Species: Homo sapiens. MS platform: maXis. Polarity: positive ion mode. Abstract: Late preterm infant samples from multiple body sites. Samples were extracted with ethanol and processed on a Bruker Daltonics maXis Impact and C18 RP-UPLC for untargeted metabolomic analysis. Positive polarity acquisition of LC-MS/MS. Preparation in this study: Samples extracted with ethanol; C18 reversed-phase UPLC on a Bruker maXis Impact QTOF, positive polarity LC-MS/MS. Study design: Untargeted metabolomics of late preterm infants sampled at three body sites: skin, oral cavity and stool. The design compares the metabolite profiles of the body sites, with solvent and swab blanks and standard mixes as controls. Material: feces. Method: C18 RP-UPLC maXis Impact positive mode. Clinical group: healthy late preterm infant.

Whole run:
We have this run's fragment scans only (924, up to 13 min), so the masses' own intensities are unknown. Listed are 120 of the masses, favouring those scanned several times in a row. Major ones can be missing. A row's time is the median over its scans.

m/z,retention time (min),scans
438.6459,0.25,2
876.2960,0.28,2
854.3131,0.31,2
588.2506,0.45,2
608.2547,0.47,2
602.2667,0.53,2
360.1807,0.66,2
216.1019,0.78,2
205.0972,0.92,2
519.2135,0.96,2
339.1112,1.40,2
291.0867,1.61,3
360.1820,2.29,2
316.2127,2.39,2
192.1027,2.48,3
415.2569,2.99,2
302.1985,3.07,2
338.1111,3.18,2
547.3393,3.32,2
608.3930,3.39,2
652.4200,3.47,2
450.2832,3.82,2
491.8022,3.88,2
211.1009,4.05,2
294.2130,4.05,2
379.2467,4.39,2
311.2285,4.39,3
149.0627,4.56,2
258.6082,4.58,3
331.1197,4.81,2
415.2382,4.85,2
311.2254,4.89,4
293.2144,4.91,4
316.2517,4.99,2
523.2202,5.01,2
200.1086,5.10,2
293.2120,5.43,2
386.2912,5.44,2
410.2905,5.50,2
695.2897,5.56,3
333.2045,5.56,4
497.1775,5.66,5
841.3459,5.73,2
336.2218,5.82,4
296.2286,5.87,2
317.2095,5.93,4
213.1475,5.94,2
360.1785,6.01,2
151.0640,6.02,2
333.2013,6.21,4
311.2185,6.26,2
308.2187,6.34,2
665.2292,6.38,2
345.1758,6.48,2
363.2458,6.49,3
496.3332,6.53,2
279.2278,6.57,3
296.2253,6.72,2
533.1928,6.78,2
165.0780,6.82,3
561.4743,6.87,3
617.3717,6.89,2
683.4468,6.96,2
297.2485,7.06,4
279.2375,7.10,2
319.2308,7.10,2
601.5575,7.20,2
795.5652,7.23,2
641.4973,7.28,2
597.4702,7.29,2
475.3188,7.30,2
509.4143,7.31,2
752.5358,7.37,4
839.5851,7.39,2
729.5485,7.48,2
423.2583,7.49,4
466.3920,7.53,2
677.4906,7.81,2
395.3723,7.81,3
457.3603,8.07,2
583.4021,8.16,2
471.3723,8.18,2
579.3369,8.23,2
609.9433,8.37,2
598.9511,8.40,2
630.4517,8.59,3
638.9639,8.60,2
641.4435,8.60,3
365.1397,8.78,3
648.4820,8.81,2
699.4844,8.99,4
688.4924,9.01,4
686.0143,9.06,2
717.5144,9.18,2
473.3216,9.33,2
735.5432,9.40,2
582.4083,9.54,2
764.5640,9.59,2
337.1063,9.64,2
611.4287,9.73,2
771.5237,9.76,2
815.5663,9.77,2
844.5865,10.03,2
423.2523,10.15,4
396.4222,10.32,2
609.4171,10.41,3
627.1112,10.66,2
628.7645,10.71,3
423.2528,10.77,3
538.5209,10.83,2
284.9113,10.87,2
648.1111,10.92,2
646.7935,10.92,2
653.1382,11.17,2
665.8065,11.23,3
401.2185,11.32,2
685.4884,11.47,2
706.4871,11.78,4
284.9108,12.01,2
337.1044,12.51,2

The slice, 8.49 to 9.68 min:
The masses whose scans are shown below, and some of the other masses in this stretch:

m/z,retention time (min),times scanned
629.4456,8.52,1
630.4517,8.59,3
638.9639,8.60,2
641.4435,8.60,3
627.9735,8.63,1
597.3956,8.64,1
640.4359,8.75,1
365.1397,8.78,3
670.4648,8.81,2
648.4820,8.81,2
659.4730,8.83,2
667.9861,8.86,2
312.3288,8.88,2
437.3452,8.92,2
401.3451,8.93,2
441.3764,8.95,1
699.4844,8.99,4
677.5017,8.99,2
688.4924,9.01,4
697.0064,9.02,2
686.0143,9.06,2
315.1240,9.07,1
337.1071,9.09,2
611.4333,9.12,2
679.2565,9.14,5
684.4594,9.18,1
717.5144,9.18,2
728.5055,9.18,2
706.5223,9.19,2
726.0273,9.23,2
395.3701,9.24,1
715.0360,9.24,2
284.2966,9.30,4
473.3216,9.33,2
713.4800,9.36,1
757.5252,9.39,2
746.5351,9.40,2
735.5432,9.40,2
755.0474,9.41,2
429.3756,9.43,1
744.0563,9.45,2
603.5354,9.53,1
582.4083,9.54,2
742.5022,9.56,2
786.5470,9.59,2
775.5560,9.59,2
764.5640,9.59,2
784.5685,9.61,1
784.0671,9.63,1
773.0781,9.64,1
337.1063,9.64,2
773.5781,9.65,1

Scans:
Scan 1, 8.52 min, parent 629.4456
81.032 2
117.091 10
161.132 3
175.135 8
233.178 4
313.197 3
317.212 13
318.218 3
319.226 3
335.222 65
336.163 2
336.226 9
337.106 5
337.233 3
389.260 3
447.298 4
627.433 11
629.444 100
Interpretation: C36H62NaO7+; most likely C36H62O7 as [M+Na]+. No structure assigned. Estimated probability 0.74.
Peaks: 629.444: C36H62NaO7+ (precursor); 337.233: C18H34NaO4+; 233.178: C12H25O4+; 175.135: C9H19O3+; 117.091: C6H13O2+

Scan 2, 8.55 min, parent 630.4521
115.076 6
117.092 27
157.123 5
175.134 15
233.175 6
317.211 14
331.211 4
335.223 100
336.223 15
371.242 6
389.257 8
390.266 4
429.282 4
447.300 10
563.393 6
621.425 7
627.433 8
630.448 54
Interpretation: Ion formula probably C32H65NNaO9+. This ion alone may not settle the call. Estimated probability 0.63.
Peaks: 447.300: C23H43O8+; 429.282: C21H42NaO7+; 389.257: C20H37O7+; 371.242: C18H36NaO6+; 233.175: C12H25O4+; 175.134: C9H19O3+; 157.123: C9H17O2+; 117.092: C6H13O2+; 115.076: C6H11O2+

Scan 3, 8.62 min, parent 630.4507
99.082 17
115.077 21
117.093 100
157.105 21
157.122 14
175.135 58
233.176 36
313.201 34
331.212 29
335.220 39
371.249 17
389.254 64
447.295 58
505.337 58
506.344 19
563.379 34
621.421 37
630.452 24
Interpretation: Small ions: 117.093 C6H13O2+. Formula candidates: C41H60NO4+ 0.09. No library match.

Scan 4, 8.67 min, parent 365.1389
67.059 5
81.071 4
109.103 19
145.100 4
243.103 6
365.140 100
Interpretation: Ion formula probably C20H22NaO5+. This scan alone may not settle the call. Estimated probability 0.80.
Peaks: 365.140: C20H22NaO5+ (precursor); 243.103: C15H15O3+; 109.103: C8H13+; 81.071: C6H9+

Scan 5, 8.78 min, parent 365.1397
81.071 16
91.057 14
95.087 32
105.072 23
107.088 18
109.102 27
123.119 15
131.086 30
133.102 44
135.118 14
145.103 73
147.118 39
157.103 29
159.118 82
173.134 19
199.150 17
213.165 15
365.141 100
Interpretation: Ion formula probably C22H21O5+. Estimated probability 0.64.
Peaks: 365.141: C22H21O5+ (precursor); 159.118: C12H15+; 157.103: C12H13+; 147.118: C11H15+; 145.103: C11H13+; 135.118: C10H15+; 133.102: C10H13+; 131.086: C10H11+; 109.102: C8H13+; 105.072: C8H9+; 95.087: C7H11+; 81.071: C6H9+

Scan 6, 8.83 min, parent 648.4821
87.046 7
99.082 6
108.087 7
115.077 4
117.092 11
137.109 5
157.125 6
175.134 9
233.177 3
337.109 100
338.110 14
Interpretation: Small ions: 157.125 C9H17O2+, 99.082 C6H11O+, 87.046 C4H7O2+. No formula scored well. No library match.

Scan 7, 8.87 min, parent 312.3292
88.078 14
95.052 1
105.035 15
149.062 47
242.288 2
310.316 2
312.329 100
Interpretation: Ion formula C20H42NO+; adduct and structure open. This scan alone may not settle the call.

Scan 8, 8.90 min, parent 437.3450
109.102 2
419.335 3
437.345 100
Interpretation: Ion formula C30H45O2+; adduct and structure open. Estimated probability 0.99.
Peaks: 437.345: C30H45O2+ (precursor); 419.335: C30H43O+ loss of H2O; 109.102: C8H13+

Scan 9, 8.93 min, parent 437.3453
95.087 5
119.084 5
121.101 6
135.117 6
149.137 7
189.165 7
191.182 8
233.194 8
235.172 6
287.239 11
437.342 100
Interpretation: C30H45O2+; most likely C30H44O2 as [M+H]+. No structure assigned. This scan alone may not settle the call. Estimated probability 0.70.
Chance of each structure for C30H44O2 [M+H]+: 0.10 CC1CCC2(C)CCC3(C)C(=CC(=O)C4C5(C)C=CC(=O)C(C)(C)C5CCC43C)C2C1C (in silico); 0.09 CC1(C)CCC2(C)CCC3(C)C(=CC(=O)C4C5(C)C=CC(=O)C(C)(C)C5CCC43C)C2C1 (in silico); 0.81 none of these
Peaks: 437.342: C30H45O2+ (precursor); 287.239: C20H31O+; 235.172: C15H23O2+; 189.165: C14H21+; 135.117: C10H15+; 121.101: C9H13+; 95.087: C7H11+

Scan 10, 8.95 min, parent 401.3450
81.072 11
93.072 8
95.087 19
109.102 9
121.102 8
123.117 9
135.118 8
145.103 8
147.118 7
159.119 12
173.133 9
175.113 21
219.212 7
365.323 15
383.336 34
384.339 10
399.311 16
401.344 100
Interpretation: C27H45O2+; most likely C27H44O2 as [M+H]+. No structure assigned. Estimated probability 0.79. Class: Steroids and steroid derivatives. This scan alone may not settle the call.
Chance of each structure for C27H44O2 [M+H]+: 0.38 7-Oxocholesterol, CC(C)CCCC(C)C1CCC2C3C(=O)C=C4CC(O)CCC4(C)C3CCC12C; 0.07 CC(C)CCCC(C)C1CCC2C3C(=O)C=C4CCCC(O)C4(C)C3CCC12C; 0.07 alfacalcidol, C=C1C(=CC=C2CCCC3(C)C2CCC3C(C)CCCC(C)C)CC(O)CC1O; 0.06 CCCCCCCCC1CCC2C3C(=O)C=C4CC(O)CCC4(C)C3CCC12C; 0.42 none of these
Peaks: 401.344: C27H45O2+ (precursor); 383.336: C27H43O+ loss of H2O; 365.323: C27H41+ loss of 2 H2O; 219.212: C16H27+; 175.113: C12H15O+; 173.133: C13H17+; 147.118: C11H15+; 145.103: C11H13+; 135.118: C10H15+; 123.117: C9H15+; 121.102: C9H13+; 109.102: C8H13+; 95.087: C7H11+; 81.072: C6H9+

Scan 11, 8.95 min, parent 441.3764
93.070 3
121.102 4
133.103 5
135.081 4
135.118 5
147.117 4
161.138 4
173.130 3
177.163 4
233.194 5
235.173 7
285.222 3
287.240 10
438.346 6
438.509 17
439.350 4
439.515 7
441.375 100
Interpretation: Ion formula C30H49O2+; adduct and structure open.

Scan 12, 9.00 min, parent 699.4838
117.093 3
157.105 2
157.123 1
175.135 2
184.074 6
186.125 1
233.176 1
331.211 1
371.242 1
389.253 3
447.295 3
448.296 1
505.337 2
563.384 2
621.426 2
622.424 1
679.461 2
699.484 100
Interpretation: A weak lead: PC 30:4, C38H68NO8P, [M+H]+. What was isolated is the M+1 isotope of that ion. Estimated probability 0.54.

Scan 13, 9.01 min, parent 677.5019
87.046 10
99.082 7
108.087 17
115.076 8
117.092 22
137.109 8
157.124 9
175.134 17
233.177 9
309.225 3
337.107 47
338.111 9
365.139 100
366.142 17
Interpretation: Ion formula probably C37H70N2NaO7+. This scan alone may not settle the call.

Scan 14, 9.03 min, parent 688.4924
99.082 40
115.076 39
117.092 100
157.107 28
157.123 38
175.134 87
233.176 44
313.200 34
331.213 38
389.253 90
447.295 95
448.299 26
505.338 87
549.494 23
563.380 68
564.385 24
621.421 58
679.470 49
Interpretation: Ion formula probably C37H70NO10+. This ion alone may not settle the call. Estimated probability 0.54.
Peaks: 563.380: C29H55O10+; 549.494: C35H65O4+; 505.338: C26H49O9+; 447.295: C23H43O8+; 389.253: C20H37O7+; 331.213: C17H31O6+; 313.200: C17H29O5+; 233.176: C12H25O4+; 175.134: C9H19O3+; 157.123: C9H17O2+; 117.092: C6H13O2+; 115.076: C6H11O2+; 99.082: C6H11O+

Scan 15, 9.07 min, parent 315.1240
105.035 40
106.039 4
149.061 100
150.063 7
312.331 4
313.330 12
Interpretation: [M+H]+ of C18H18O5; probably Diethylene glycol dibenzoate, O=C(OCCOCCOC(=O)c1ccccc1)c1ccccc1 or a near isomer. Estimated probability 0.88.
Chance of each structure for C18H18O5 [M+H]+: 0.42 Diethylene glycol dibenzoate, O=C(OCCOCCOC(=O)c1ccccc1)c1ccccc1; 0.58 none of these
Peaks: 149.061: C9H9O2+; 105.035: C7H5O+

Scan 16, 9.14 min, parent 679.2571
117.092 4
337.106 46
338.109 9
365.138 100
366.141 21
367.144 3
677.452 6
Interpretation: Formula candidates: C31H44NaO15+ 0.15; C28H43N2O17+ 0.11. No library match.

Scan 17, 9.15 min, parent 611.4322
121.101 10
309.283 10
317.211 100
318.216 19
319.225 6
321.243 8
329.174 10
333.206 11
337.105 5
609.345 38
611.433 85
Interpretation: Ion formula probably C36H60NaO6+. This scan alone may not settle the call. Estimated probability 0.70.
Peaks: 611.433: C36H60NaO6+ (precursor); 309.283: C20H37O2+; 121.101: C9H13+

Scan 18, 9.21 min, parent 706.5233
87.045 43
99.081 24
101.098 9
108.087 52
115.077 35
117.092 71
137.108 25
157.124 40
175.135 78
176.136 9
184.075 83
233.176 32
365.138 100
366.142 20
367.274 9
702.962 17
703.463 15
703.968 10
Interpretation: Small ions: 101.098 C6H13O+, 87.045 C4H7O2+. No formula scored well. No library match.

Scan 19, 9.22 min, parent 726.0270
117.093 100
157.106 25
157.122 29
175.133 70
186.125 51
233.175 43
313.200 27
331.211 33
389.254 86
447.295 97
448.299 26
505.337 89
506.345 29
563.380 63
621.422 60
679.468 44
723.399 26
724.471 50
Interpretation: Small ions: 117.093 C6H13O2+. No formula scored well. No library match.

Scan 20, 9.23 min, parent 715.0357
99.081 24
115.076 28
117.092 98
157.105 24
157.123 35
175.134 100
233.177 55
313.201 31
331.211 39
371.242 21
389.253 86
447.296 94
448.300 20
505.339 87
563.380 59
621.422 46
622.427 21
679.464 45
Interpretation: No formula scored well. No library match.

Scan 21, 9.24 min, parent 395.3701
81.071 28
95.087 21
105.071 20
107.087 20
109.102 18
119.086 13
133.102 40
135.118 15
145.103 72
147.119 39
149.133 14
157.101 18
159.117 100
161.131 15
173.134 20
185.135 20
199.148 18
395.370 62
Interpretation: Ion formula probably C29H47+. Estimated probability 0.88. Class: Steroids and steroid derivatives.
Chance of each structure: 0.19 Ikshusterol, CCC(CCC(C)C1CCC2C3C(O)C=C4CC(O)CCC4(C)C3CCC12C)C(C)C as [M+H-2H2O]+; 0.04 Stigmast-4-ene-3,6-diol, CCC(CCC(C)C1CCC2C3CC(O)C4=CC(O)CCC4(C)C3CCC12C)C(C)C as [M+H-2H2O]+; 0.04 CCC(CCC(C)C1CCC2C3C=CC4=CC=CCC4(C)C3CCC12C)C(C)C as [M+H]+; 0.73 none of these
Peaks: 395.370: C29H47+ (precursor); 199.148: C15H19+; 173.134: C13H17+; 161.131: C12H17+; 159.117: C12H15+; 157.101: C12H13+; 149.133: C11H17+; 147.119: C11H15+; 145.103: C11H13+; 135.118: C10H15+; 133.102: C10H13+; 119.086: C9H11+; 109.102: C8H13+; 107.087: C8H11+; 105.071: C8H9+; 95.087: C7H11+; 81.071: C6H9+

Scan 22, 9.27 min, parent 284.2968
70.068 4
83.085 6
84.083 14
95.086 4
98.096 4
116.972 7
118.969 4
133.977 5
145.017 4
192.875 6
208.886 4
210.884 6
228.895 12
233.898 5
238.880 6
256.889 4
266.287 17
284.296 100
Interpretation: Ion formula C18H38NO+; adduct and structure open. This scan alone may not settle the call.

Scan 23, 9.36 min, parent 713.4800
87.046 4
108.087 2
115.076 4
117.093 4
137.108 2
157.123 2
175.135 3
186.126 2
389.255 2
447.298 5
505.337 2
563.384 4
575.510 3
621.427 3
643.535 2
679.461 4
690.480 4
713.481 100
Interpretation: Small ions: 137.108 C8H13N2+, 87.046 C4H7O2+. No formula scored well. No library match.

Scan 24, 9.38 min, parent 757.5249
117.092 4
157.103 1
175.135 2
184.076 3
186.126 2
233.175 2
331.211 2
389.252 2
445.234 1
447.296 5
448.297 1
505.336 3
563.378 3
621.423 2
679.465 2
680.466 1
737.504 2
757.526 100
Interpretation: Ion formula probably C42H75N2NaO6P+. This ion alone may not settle the call. Estimated probability 0.87.
Peaks: 757.526: C42H75N2NaO6P+ (precursor); 157.103: C12H13+; 117.092: C6H13O2+

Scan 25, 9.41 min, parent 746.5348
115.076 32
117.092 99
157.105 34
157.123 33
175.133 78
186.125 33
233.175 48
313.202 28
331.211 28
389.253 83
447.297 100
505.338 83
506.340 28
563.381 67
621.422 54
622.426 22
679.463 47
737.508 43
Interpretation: No formula scored well. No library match.

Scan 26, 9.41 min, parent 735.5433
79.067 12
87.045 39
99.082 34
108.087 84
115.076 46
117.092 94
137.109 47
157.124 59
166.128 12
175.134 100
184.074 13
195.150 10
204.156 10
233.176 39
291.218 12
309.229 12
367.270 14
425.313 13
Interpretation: Ion formula probably C42H76N2O6P+. This scan alone may not settle the call. Estimated probability 0.84.
Peaks: 367.270: C17H40N2O4P+; 175.134: C9H19O3+; 157.124: C9H17O2+; 117.092: C6H13O2+; 115.076: C6H11O2+; 99.082: C6H11O+; 87.045: C4H7O2+

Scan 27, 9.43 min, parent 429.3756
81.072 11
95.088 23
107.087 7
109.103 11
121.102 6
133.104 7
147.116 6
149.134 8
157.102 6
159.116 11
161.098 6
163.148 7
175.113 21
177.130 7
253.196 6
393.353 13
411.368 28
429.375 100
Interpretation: C29H49O2+; most likely C29H48O2 as [M+H]+. No structure assigned. Estimated probability 0.83. Class: Steroids and steroid derivatives. This scan alone may not settle the call.
Chance of each structure for C29H48O2 [M+H]+: 0.27 CCC(CCC(C)C1CCC2C3C(=O)C=C4CC(O)CCC4(C)C3CCC12C)C(C)C; 0.08 CCC(CCC(C)C1CCC2C3C(C=O)=C4CC(O)CCC4(C)C3CCC12C)C(C)C; 0.04 Stigmastane-3,6-dione, CCC(CCC(C)C1CCC2C3CC(=O)C4CC(=O)CCC4(C)C3CCC12C)C(C)C; 0.03 CCC(CCC(C)C1CCC2C3C(=O)C(=O)C4CCCCC4(C)C3CCC12C)C(C)C; 0.58 none of these
Peaks: 429.375: C29H49O2+ (precursor); 411.368: C29H47O+ loss of H2O; 393.353: C29H45+ loss of 2 H2O; 177.130: C12H17O+; 175.113: C12H15O+; 163.148: C12H19+; 161.098: C11H13O+; 159.116: C12H15+; 157.102: C12H13+; 149.134: C11H17+; 147.116: C11H15+; 121.102: C9H13+; 109.103: C8H13+; 107.087: C8H11+; 95.088: C7H11+

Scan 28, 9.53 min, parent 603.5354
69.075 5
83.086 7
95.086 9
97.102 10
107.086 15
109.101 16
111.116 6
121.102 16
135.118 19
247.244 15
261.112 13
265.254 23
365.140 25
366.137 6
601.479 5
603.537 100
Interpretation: Ion formula C39H71O4+; adduct and structure open. Estimated probability 0.92. Class: Glycerolipids.
Peaks: 603.537: C39H71O4+ (precursor); 265.254: C18H33O+; 247.244: C18H31+; 135.118: C10H15+; 121.102: C9H13+; 111.116: C8H15+; 109.101: C8H13+; 107.086: C8H11+; 97.102: C7H13+; 95.086: C7H11+; 83.086: C6H11+

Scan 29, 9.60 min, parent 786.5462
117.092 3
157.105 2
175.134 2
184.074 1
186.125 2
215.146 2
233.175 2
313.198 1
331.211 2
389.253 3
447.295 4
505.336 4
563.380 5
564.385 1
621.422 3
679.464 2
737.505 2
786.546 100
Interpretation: Ion formula probably C44H78NNaO7P+. This ion alone may not settle the call. Estimated probability 0.73.
Peaks: 786.546: C44H78NNaO7P+ (precursor); 233.175: C12H25O4+; 215.146: C15H19O+; 186.125: C11H17NNa+; 175.134: C9H19O3+; 117.092: C6H13O2+

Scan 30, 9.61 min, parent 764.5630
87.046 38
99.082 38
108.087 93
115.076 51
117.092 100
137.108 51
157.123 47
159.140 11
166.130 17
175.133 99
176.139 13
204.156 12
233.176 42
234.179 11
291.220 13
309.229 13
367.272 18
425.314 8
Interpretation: A weak lead: PC O-36:6, C44H78NO7P, [M+H]+. This scan alone may not settle the call. Estimated probability 0.68.
Peaks: 233.176: C12H25O4+; 175.133: C9H19O3+; 159.140: C9H19O2+; 157.123: C9H17O2+; 117.092: C6H13O2+; 115.076: C6H11O2+; 99.082: C6H11O+; 87.046: C4H7O2+

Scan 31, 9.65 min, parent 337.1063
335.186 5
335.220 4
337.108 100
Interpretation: Ion formula probably C18H18NaO5+. This scan alone may not settle the call.

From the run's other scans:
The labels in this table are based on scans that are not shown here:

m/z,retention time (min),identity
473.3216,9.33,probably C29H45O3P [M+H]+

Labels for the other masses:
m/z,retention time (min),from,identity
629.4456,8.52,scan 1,probably C36H62O7 [M+Na]+
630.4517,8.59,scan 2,tentatively C32H65NNaO9+
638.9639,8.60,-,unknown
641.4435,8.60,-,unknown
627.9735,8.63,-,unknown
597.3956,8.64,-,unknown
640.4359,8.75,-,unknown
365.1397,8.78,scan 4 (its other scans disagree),tentatively C20H22NaO5+
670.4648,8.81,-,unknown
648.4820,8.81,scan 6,unknown
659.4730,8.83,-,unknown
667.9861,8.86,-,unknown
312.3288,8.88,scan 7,probably C20H42NO+
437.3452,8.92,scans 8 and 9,probably C30H44O2 [M+H]+
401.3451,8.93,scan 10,probably C27H44O2 [M+H]+
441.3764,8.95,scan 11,probably C30H49O2+
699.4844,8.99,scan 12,perhaps an isotope peak of C38H69NO8P+
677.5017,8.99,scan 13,tentatively C37H70N2NaO7+
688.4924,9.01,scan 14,tentatively C37H70NO10+
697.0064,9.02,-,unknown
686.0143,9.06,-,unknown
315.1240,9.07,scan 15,"likely Diethylene glycol dibenzoate or an isomer, C18H18O5 [M+H]+, usually a lab contaminant"
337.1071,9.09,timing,"probably [M+Na]+ of the molecule that gives 315.1240 (likely Diethylene glycol dibenzoate or an isomer), usually a lab contaminant"
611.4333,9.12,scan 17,tentatively C36H60NaO6+
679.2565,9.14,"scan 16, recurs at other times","unknown (perhaps background, or a peak's tail)"
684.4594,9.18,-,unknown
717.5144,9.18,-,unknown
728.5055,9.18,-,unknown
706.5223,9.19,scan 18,unknown
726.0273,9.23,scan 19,unknown
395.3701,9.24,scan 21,tentatively C29H47+
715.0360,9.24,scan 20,unknown
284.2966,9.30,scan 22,probably C18H38NO+
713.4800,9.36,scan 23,unknown
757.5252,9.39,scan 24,tentatively C42H75N2NaO6P+
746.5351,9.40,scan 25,unknown
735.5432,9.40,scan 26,tentatively C42H76N2O6P+
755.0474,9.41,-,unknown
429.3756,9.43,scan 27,probably C29H48O2 [M+H]+
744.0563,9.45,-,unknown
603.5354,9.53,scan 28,C39H71O4+
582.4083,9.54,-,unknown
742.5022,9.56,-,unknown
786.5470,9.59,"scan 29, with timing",probably [M+Na]+ of the molecule that gives 764.5640 (tentatively PC O-36:6)
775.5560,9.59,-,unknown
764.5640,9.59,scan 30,"tentatively PC O-36:6, C44H78NO7P [M+H]+"
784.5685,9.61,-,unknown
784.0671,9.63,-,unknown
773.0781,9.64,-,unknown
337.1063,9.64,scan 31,tentatively C18H18NaO5+
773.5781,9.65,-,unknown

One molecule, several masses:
- At 9.07 min, 2 masses probably come from one molecule, likely Diethylene glycol dibenzoate or an isomer (C18H18O5), usually a lab contaminant: 315.1240 [M+H]+ and 337.1071 [M+Na]+.
- At 9.59 min, 2 masses probably come from one molecule, tentatively PC O-36:6 (C44H78NO7P): 764.5640 [M+H]+ and 786.5470 [M+Na]+.